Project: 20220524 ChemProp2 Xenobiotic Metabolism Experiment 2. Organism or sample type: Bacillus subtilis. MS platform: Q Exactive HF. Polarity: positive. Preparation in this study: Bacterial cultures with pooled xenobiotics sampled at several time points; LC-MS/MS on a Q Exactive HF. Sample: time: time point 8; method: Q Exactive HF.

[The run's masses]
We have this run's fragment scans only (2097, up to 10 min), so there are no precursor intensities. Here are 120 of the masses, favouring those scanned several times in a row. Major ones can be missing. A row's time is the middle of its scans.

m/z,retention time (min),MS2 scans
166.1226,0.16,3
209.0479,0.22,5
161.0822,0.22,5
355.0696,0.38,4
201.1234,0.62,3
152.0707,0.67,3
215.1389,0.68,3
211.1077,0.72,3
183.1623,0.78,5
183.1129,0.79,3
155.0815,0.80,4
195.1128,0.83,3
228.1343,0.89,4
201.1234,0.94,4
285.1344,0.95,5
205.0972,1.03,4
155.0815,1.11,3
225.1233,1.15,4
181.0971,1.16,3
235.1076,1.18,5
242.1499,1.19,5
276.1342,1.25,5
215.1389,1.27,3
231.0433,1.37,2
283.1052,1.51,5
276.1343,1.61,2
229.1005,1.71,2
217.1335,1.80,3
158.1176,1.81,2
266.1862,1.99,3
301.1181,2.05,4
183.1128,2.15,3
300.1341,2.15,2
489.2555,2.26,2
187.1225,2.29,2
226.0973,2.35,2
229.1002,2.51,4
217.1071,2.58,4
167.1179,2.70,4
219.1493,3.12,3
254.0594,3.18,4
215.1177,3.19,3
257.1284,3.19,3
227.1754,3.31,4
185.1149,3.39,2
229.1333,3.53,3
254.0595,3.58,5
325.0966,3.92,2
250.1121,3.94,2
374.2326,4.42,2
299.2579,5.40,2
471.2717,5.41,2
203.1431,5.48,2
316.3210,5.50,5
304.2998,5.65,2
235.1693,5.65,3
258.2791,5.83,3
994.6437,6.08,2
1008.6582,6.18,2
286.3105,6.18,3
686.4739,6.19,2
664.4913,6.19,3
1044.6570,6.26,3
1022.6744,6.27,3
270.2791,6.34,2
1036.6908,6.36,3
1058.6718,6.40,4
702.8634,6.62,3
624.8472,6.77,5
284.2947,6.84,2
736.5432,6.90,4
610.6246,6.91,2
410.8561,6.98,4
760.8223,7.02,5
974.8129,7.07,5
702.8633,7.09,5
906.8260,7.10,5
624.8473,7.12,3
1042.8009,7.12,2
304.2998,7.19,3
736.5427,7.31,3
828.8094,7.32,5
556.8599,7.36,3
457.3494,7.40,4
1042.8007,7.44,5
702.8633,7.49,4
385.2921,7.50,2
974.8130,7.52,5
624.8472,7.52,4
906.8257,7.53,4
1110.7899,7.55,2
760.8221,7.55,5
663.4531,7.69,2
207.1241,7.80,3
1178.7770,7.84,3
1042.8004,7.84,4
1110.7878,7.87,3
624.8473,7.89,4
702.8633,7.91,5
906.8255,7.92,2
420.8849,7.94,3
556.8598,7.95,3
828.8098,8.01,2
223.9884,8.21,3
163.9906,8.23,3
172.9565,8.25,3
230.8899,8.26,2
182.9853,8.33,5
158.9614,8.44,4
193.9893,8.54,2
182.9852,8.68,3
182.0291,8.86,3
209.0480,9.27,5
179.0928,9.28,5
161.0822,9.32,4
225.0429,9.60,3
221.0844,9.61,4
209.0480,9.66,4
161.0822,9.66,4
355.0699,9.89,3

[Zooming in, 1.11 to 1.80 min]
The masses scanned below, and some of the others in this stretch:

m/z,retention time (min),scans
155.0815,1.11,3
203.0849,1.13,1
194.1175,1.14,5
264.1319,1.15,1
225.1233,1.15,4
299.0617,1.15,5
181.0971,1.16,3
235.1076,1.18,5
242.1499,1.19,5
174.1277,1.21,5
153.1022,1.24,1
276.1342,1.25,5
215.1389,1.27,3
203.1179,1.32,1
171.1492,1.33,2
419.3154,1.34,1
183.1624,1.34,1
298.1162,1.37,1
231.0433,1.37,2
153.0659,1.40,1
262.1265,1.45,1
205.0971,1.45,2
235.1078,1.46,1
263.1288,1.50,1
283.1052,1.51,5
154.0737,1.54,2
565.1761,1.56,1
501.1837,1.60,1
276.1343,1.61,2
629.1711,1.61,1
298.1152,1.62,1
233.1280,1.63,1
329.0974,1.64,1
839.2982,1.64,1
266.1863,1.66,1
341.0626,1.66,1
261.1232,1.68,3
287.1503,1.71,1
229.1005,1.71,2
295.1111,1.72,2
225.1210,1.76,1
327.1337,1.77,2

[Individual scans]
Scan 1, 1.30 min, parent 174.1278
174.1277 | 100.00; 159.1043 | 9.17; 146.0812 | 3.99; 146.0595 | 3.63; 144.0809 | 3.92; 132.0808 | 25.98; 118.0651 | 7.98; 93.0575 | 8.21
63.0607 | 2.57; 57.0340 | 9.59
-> [M+H]+ of C12H15N, probably 2,2,4-Trimethyl-1,2-dihydroquinoline, CC1=CC(C)(C)Nc2ccccc21. (p = 0.75).
Structure candidates for C12H15N [M+H]+, most likely first:
- 2,2,4-Trimethyl-1,2-dihydroquinoline, CC1=CC(C)(C)Nc2ccccc21 (0.75)
- none of these (0.25)
Peak assignments:
- 174.1277 = precursor
- 159.1043 = C11H13N+•
- 144.0809 = C10H10N+ (C2H6 lost)
- 132.0808 = C9H10N+ (C3H6 lost)
- 118.0651 = C8H8N+ (C4H8 lost)
- 93.0575 = C6H7N+•

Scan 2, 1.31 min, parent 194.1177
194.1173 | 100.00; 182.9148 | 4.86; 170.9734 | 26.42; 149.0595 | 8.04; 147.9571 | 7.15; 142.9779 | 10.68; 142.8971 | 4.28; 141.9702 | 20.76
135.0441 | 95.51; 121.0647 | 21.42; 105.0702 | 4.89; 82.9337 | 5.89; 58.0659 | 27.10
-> Ion C11H16NO2+, likely [M+H]+ of C11H15NO2; structure open. This scan alone may not settle the call. (p = 0.84).
Peak assignments:
- 194.1173 = precursor
- 149.0595 = C9H9O2+ (C2H7N lost)
- 135.0441 = C8H7O2+ (C3H9N lost)
- 121.0647 = C8H9O+ (C3H7NO lost)
- 105.0702 = C8H9+ (C3H7NO2 lost)
- 58.0659 = C3H8N+ (C8H8O2 lost)

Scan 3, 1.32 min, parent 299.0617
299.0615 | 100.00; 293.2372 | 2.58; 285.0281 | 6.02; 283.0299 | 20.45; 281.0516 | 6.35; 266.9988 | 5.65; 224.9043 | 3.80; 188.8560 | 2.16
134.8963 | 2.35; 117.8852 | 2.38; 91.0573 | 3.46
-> Reads as metal adduct ion. (p = 0.52)

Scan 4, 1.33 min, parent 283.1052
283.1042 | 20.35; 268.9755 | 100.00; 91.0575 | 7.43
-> Ion formula C14H16N2NaO3+; adduct and structure open. Another ion of the same compound would help confirm this. Some main peaks are unassigned, so the spectrum may be mixed.

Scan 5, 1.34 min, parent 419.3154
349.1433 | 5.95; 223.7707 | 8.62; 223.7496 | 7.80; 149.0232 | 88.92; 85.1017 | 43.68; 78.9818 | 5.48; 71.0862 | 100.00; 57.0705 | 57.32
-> Ion C26H43O4+, likely [M+H]+ of C26H42O4; structure open. (p = 0.97). Class: Benzene and substituted derivatives.
Peak assignments:
- 149.0232 = C8H5O3+
- 85.1017 = C6H13+
- 71.0862 = C5H11+
- 57.0705 = C4H9+

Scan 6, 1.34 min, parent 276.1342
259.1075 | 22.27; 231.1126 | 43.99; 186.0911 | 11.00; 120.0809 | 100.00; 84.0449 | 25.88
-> Ion formula C14H18N3O3+; adduct and structure open. (p = 1.00). Class: Carboxylic acids and derivatives.
Peak assignments:
- 259.1075 = C14H15N2O3+ (NH3 lost)
- 231.1126 = C13H15N2O2+ (CH3NO lost)
- 186.0911 = C12H12NO+ (C2H6N2O2 lost)
- 120.0809 = C8H10N+ (C6H8N2O3 lost)
- 84.0449 = C4H6NO+ (C10H12N2O2 lost)

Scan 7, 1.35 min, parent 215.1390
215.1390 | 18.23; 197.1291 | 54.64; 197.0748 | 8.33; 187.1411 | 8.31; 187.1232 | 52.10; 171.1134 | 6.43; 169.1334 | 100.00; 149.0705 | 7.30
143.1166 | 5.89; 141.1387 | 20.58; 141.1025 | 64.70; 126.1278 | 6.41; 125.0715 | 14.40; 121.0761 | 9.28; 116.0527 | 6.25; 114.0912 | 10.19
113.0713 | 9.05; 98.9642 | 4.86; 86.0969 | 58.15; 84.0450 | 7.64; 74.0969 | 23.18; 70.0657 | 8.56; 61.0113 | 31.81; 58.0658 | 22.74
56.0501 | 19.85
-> Ion C10H19N2O3+, likely [M+H]+ of C10H18N2O3; structure open. (p = 0.99).
Structure candidates for C10H18N2O3 [M+H]+, most likely first:
- 3-butan-2-yl-6-(1-hydroxyethyl)piperazine-2,5-dione, CCC(C)C1NC(=O)C(C(C)O)NC1=O (in silico) (0.09)
- CC(C)CC1NC(=O)C(C(C)O)NC1=O (0.07)
- none of these (0.84)
Peak assignments:
- 215.1390 = precursor
- 197.1291 = C10H17N2O2+ (H2O lost)
- 171.1134 = C8H15N2O2+ (C2H4O lost)
- 169.1334 = C9H17N2O+ (CH2O2 lost)
- 149.0705 = C8H9N2O+
- 141.1387 = C8H17N2+ (C2H2O3 lost)
- 141.1025 = C7H13N2O+ (C3H6O2 lost)
- 126.1278 = C8H16N+ (C2H3NO3 lost)
- 125.0715 = C6H9N2O+ (C4H10O2 lost)
- 121.0761 = C7H9N2+
- 114.0912 = C6H12NO+ (C4H7NO2 lost)
- 113.0713 = C5H9N2O+ (C5H10O2 lost)
- 86.0969 = C5H12N+ (C5H7NO3 lost)
- 84.0450 = C4H6NO+ (C6H13NO2 lost)
- 74.0969 = C4H12N+ (C6H7NO3 lost)
- 70.0657 = C4H8N+ (C6H11NO3 lost)
- 58.0658 = C3H8N+ (C7H11NO3 lost)
- 56.0501 = C3H6N+ (C7H13NO3 lost)

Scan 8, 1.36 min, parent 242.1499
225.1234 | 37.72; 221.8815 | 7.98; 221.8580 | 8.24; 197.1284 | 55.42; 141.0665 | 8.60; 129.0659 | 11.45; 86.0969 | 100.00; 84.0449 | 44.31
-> [M+H]+ of C11H19N3O3; a weak lead is CC(C)CC1NC(=O)C(CCC(N)=O)NC1=O or something close to it. (p = 0.63). Class: Carboxylic acids and derivatives.
Peak assignments:
- 225.1234 = C11H17N2O3+ (NH3 lost)
- 197.1284 = C10H17N2O2+ (CH3NO lost)
- 141.0665 = C6H9N2O2+ (C5H11NO lost)
- 129.0659 = C5H9N2O2+ (C6H11NO lost)
- 86.0969 = C5H12N+ (C6H8N2O3 lost)
- 84.0449 = C4H6NO+ (C7H14N2O2 lost)

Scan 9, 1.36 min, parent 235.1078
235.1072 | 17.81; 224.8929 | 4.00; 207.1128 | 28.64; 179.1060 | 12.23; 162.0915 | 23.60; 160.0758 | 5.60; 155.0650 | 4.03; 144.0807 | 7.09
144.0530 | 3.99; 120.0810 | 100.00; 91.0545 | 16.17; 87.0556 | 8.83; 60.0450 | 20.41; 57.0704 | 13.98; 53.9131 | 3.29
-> [M+H]+ of C12H14N2O3; a weak lead is CYCLO(-PHE-SER), O=C1NC(Cc2ccccc2)C(=O)NC1CO or something close to it. (p = 0.60). Class: Carboxylic acids and derivatives.
Peak assignments:
- 235.1072 = precursor
- 207.1128 = C11H15N2O2+ (CO lost)
- 179.1060 = C11H15O2+ (CN2O lost)
- 162.0915 = C10H12NO+ (C2H3NO2 lost)
- 160.0758 = C10H10NO+ (C2H5NO2 lost)
- 144.0807 = C10H10N+ (C2H5NO3 lost)
- 120.0810 = C8H10N+ (C4H5NO3 lost)
- 91.0545 = C7H7+ (C5H8N2O3 lost)
- 87.0556 = C3H7N2O+ (C9H8O2 lost)
- 60.0450 = C2H6NO+ (C10H9NO2 lost)
- 57.0704 = C4H9+ (C8H6N2O3 lost)

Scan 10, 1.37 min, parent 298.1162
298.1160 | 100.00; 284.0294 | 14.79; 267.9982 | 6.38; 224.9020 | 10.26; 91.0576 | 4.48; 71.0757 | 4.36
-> Ion formula C14H17N3NaO3+; adduct and structure open. Another ion of the same compound would help confirm this.

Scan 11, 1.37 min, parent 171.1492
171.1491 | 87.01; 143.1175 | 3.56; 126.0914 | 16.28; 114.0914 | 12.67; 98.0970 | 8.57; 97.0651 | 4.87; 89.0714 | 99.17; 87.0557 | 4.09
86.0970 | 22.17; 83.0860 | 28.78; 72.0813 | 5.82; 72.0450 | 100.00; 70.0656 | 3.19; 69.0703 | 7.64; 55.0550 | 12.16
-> Ion C9H19N2O+, likely [M+H]+ of C9H18N2O; structure open. (p = 0.94).
Structure candidates for C9H18N2O [M+H]+, most likely first:
- 3-Cyclohexyl-1,1-dimethylurea, CN(C)C(=O)NC1CCCCC1 (0.38)
- none of these (0.62)
Peak assignments:
- 171.1491 = precursor
- 126.0914 = C7H12NO+ (C2H7N lost)
- 114.0914 = C6H12NO+ (C3H7N lost)
- 98.0970 = C6H12N+ (C3H7NO lost)
- 97.0651 = C6H9O+ (C3H10N2 lost)
- 89.0714 = C3H9N2O+ (C6H10 lost)
- 87.0557 = C3H7N2O+ (C6H12 lost)
- 86.0970 = C5H12N+ (C4H7NO lost)
- 83.0860 = C6H11+ (C3H8N2O lost)
- 72.0813 = C4H10N+ (C5H9NO lost)
- 72.0450 = C3H6NO+ (C6H13N lost)
- 69.0703 = C5H9+ (C4H10N2O lost)
- 55.0550 = C4H7+ (C5H12N2O lost)

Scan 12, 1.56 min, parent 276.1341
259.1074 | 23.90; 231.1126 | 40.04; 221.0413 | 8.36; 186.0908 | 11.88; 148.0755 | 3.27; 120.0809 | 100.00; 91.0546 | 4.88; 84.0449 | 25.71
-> Ion formula C14H18N3O3+; adduct and structure open. (p = 1.00). Class: Carboxylic acids and derivatives.
Peak assignments:
- 259.1074 = C14H15N2O3+ (NH3 lost)
- 231.1126 = C13H15N2O2+ (CH3NO lost)
- 186.0908 = C12H12NO+ (C2H6N2O2 lost)
- 120.0809 = C8H10N+ (C6H8N2O3 lost)
- 91.0546 = C7H7+ (C7H11N3O3 lost)
- 84.0449 = C4H6NO+ (C10H12N2O2 lost)

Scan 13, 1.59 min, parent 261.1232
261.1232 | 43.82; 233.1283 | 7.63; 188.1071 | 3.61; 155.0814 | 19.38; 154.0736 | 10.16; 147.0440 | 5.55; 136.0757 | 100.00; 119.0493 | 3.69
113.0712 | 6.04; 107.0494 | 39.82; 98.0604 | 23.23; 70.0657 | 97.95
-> Level 2: cyclo(tyrosyl-prolyl) | C14H16N2O3 | [M+H]+ | O=C1C(Cc2ccc(O)cc2)N=C(O)C2CCCN12. Belongs to Carboxylic acids and derivatives.
Peak assignments:
- 261.1232 = precursor
- 233.1283 = C13H17N2O2+ (CO lost)
- 188.1071 = C12H14NO+ (C2H3NO2 lost)
- 155.0814 = C7H11N2O2+ (C7H6O lost)
- 154.0736 = C7H10N2O2+•
- 147.0440 = C9H7O2+ (C5H10N2O lost)
- 136.0757 = C8H10NO+ tyrosine immonium
- 119.0493 = C8H7O+ (C6H10N2O2 lost)
- 113.0712 = C5H9N2O+ (C9H8O2 lost)
- 107.0494 = C7H7O+ hydroxybenzyl
- 98.0604 = C5H8NO+ (C9H9NO2 lost)
- 70.0657 = C4H8N+ pyrrolinium (proline/pyrrolidine immonium)

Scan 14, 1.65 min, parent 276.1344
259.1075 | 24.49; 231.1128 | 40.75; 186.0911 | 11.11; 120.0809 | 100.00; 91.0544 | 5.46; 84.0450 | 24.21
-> Ion formula C14H18N3O3+; adduct and structure open. (p = 1.00). Class: Carboxylic acids and derivatives.
Peak assignments:
- 259.1075 = C14H15N2O3+ (NH3 lost)
- 231.1128 = C13H15N2O2+ (CH3NO lost)
- 186.0911 = C12H12NO+ (C2H6N2O2 lost)
- 120.0809 = C8H10N+ (C6H8N2O3 lost)
- 91.0544 = C7H7+ (C7H11N3O3 lost)
- 84.0450 = C4H6NO+ (C10H12N2O2 lost)

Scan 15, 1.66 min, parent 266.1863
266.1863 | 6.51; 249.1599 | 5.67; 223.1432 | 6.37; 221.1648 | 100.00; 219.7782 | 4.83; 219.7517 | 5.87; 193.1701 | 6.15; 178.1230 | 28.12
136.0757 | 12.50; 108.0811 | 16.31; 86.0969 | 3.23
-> Best ion formula, uncertain: C14H24N3O2+. (p = 0.82).
Peak assignments:
- 266.1863 = precursor
- 249.1599 = C14H21N2O2+ (NH3 lost)
- 221.1648 = C13H21N2O+ (CH3NO lost)
- 193.1701 = C12H21N2+ (C2H3NO2 lost)
- 178.1230 = C11H16NO+ (C3H8N2O lost)
- 136.0757 = C8H10NO+ (C6H14N2O lost)
- 108.0811 = C7H10N+ (C7H14N2O2 lost)

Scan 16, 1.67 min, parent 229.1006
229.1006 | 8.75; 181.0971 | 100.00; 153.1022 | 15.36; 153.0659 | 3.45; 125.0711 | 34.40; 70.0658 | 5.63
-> Ion formula C10H17N2O2S+; adduct and structure open. (p = 1.00).
Peak assignments:
- 229.1006 = precursor
- 181.0971 = C9H13N2O2+ (CH4S lost)
- 153.1022 = C8H13N2O+ (C2H4OS lost)
- 125.0711 = C6H9N2O+ (C4H8OS lost)
- 70.0658 = C4H8N+ (C6H9NO2S lost)

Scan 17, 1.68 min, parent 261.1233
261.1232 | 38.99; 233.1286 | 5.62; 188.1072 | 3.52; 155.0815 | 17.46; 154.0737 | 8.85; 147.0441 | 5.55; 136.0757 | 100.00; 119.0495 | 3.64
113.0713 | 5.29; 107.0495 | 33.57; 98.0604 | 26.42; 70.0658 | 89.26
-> cyclo(tyrosyl-prolyl), C14H16N2O3, [M+H]+, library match (level 2). SMILES O=C1C(Cc2ccc(O)cc2)N=C(O)C2CCCN12. Compound class: Carboxylic acids and derivatives.
Peak assignments:
- 261.1232 = precursor
- 233.1286 = C13H17N2O2+ (CO lost)
- 188.1072 = C12H14NO+ (C2H3NO2 lost)
- 155.0815 = C7H11N2O2+ (C7H6O lost)
- 147.0441 = C9H7O2+ (C5H10N2O lost)
- 136.0757 = C8H10NO+ tyrosine immonium
- 119.0495 = C8H7O+ (C6H10N2O2 lost)
- 113.0713 = C5H9N2O+ (C9H8O2 lost)
- 107.0495 = C7H7O+ hydroxybenzyl
- 98.0604 = C5H8NO+ (C9H9NO2 lost)
- 70.0658 = C4H8N+ pyrrolinium (proline/pyrrolidine immonium)

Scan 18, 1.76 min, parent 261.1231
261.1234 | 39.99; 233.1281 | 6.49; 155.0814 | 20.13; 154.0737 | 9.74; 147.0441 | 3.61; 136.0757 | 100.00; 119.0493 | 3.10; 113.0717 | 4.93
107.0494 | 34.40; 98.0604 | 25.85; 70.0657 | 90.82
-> Putatively cyclo(tyrosyl-prolyl) (C14H16N2O3, [M+H]+): O=C1C(Cc2ccc(O)cc2)N=C(O)C2CCCN12. Belongs to Organic acids and derivatives / Carboxylic acids and derivatives.
Peak assignments:
- 261.1234 = precursor
- 233.1281 = C13H17N2O2+ (CO lost)
- 155.0814 = C7H11N2O2+ (C7H6O lost)
- 147.0441 = C9H7O2+ (C5H10N2O lost)
- 136.0757 = C8H10NO+ tyrosine immonium
- 119.0493 = C8H7O+ (C6H10N2O2 lost)
- 113.0717 = C5H9N2O+ (C9H8O2 lost)
- 107.0494 = C7H7O+ hydroxybenzyl
- 98.0604 = C5H8NO+ (C9H9NO2 lost)
- 70.0657 = C4H8N+ pyrrolinium (proline/pyrrolidine immonium)

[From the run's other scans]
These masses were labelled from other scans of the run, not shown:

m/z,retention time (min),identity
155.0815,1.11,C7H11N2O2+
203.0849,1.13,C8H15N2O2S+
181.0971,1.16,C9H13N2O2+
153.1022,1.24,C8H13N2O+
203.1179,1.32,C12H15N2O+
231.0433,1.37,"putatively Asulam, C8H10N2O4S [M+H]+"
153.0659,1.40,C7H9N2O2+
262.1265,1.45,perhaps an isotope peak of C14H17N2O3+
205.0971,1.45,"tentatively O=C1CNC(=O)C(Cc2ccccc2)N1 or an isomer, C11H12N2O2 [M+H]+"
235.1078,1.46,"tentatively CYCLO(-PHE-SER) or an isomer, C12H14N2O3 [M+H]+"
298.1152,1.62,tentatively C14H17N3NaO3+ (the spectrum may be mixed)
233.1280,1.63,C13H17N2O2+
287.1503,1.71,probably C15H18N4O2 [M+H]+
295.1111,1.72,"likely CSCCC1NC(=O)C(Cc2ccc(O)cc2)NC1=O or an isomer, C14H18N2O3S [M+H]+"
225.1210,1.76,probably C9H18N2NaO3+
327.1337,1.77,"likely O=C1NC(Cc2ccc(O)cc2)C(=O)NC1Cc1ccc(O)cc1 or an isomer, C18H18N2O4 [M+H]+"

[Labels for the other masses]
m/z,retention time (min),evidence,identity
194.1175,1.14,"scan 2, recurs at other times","probably C11H15NO2 [M+H]+ (perhaps background, or a peak's tail)"
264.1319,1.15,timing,probably [M+Na]+ of the molecule that gives 242.1499 (tentatively CC(C)CC1NC(=O)C(CCC(N)=O)NC1=O or an isomer)
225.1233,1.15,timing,probably [M+H-NH3]+ of the molecule that gives 242.1499 (tentatively CC(C)CC1NC(=O)C(CCC(N)=O)NC1=O or an isomer)
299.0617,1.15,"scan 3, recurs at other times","probably a metal adduct ion (perhaps background, or a peak's tail)"
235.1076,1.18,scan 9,"tentatively CYCLO(-PHE-SER) or an isomer, C12H14N2O3 [M+H]+"
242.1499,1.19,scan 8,"tentatively CC(C)CC1NC(=O)C(CCC(N)=O)NC1=O or an isomer, C11H19N3O3 [M+H]+"
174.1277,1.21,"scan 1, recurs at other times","likely 2,2,4-Trimethyl-1,2-dihydroquinoline, C12H15N [M+H]+, usually a lab contaminant (perhaps background, or a peak's tail)"
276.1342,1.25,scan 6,C14H18N3O3+
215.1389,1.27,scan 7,probably C10H18N2O3 [M+H]+
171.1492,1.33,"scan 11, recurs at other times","probably C9H18N2O [M+H]+ (perhaps background, or a peak's tail)"
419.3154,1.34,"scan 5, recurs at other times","probably C26H42O4 [M+H]+ (perhaps background, or a peak's tail)"
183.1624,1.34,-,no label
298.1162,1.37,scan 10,probably C14H17N3NaO3+
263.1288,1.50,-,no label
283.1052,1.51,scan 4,probably C14H16N2NaO3+ (the spectrum may be mixed)
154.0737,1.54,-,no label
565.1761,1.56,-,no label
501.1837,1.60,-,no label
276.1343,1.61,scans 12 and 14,C14H18N3O3+
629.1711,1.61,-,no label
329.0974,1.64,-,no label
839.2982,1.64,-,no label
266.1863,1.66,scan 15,tentatively C14H24N3O2+
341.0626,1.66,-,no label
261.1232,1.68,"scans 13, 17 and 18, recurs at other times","putatively cyclo(tyrosyl-prolyl), C14H16N2O3 [M+H]+ (perhaps background, or a peak's tail)"
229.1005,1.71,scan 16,C10H17N2O2S+

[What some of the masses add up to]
- At 1.19 min, 3 masses probably come from one molecule, tentatively CC(C)CC1NC(=O)C(CCC(N)=O)NC1=O or an isomer (C11H19N3O3): 242.1499 [M+H]+, 264.1319 [M+Na]+ and 225.1233 [M+H-NH3]+.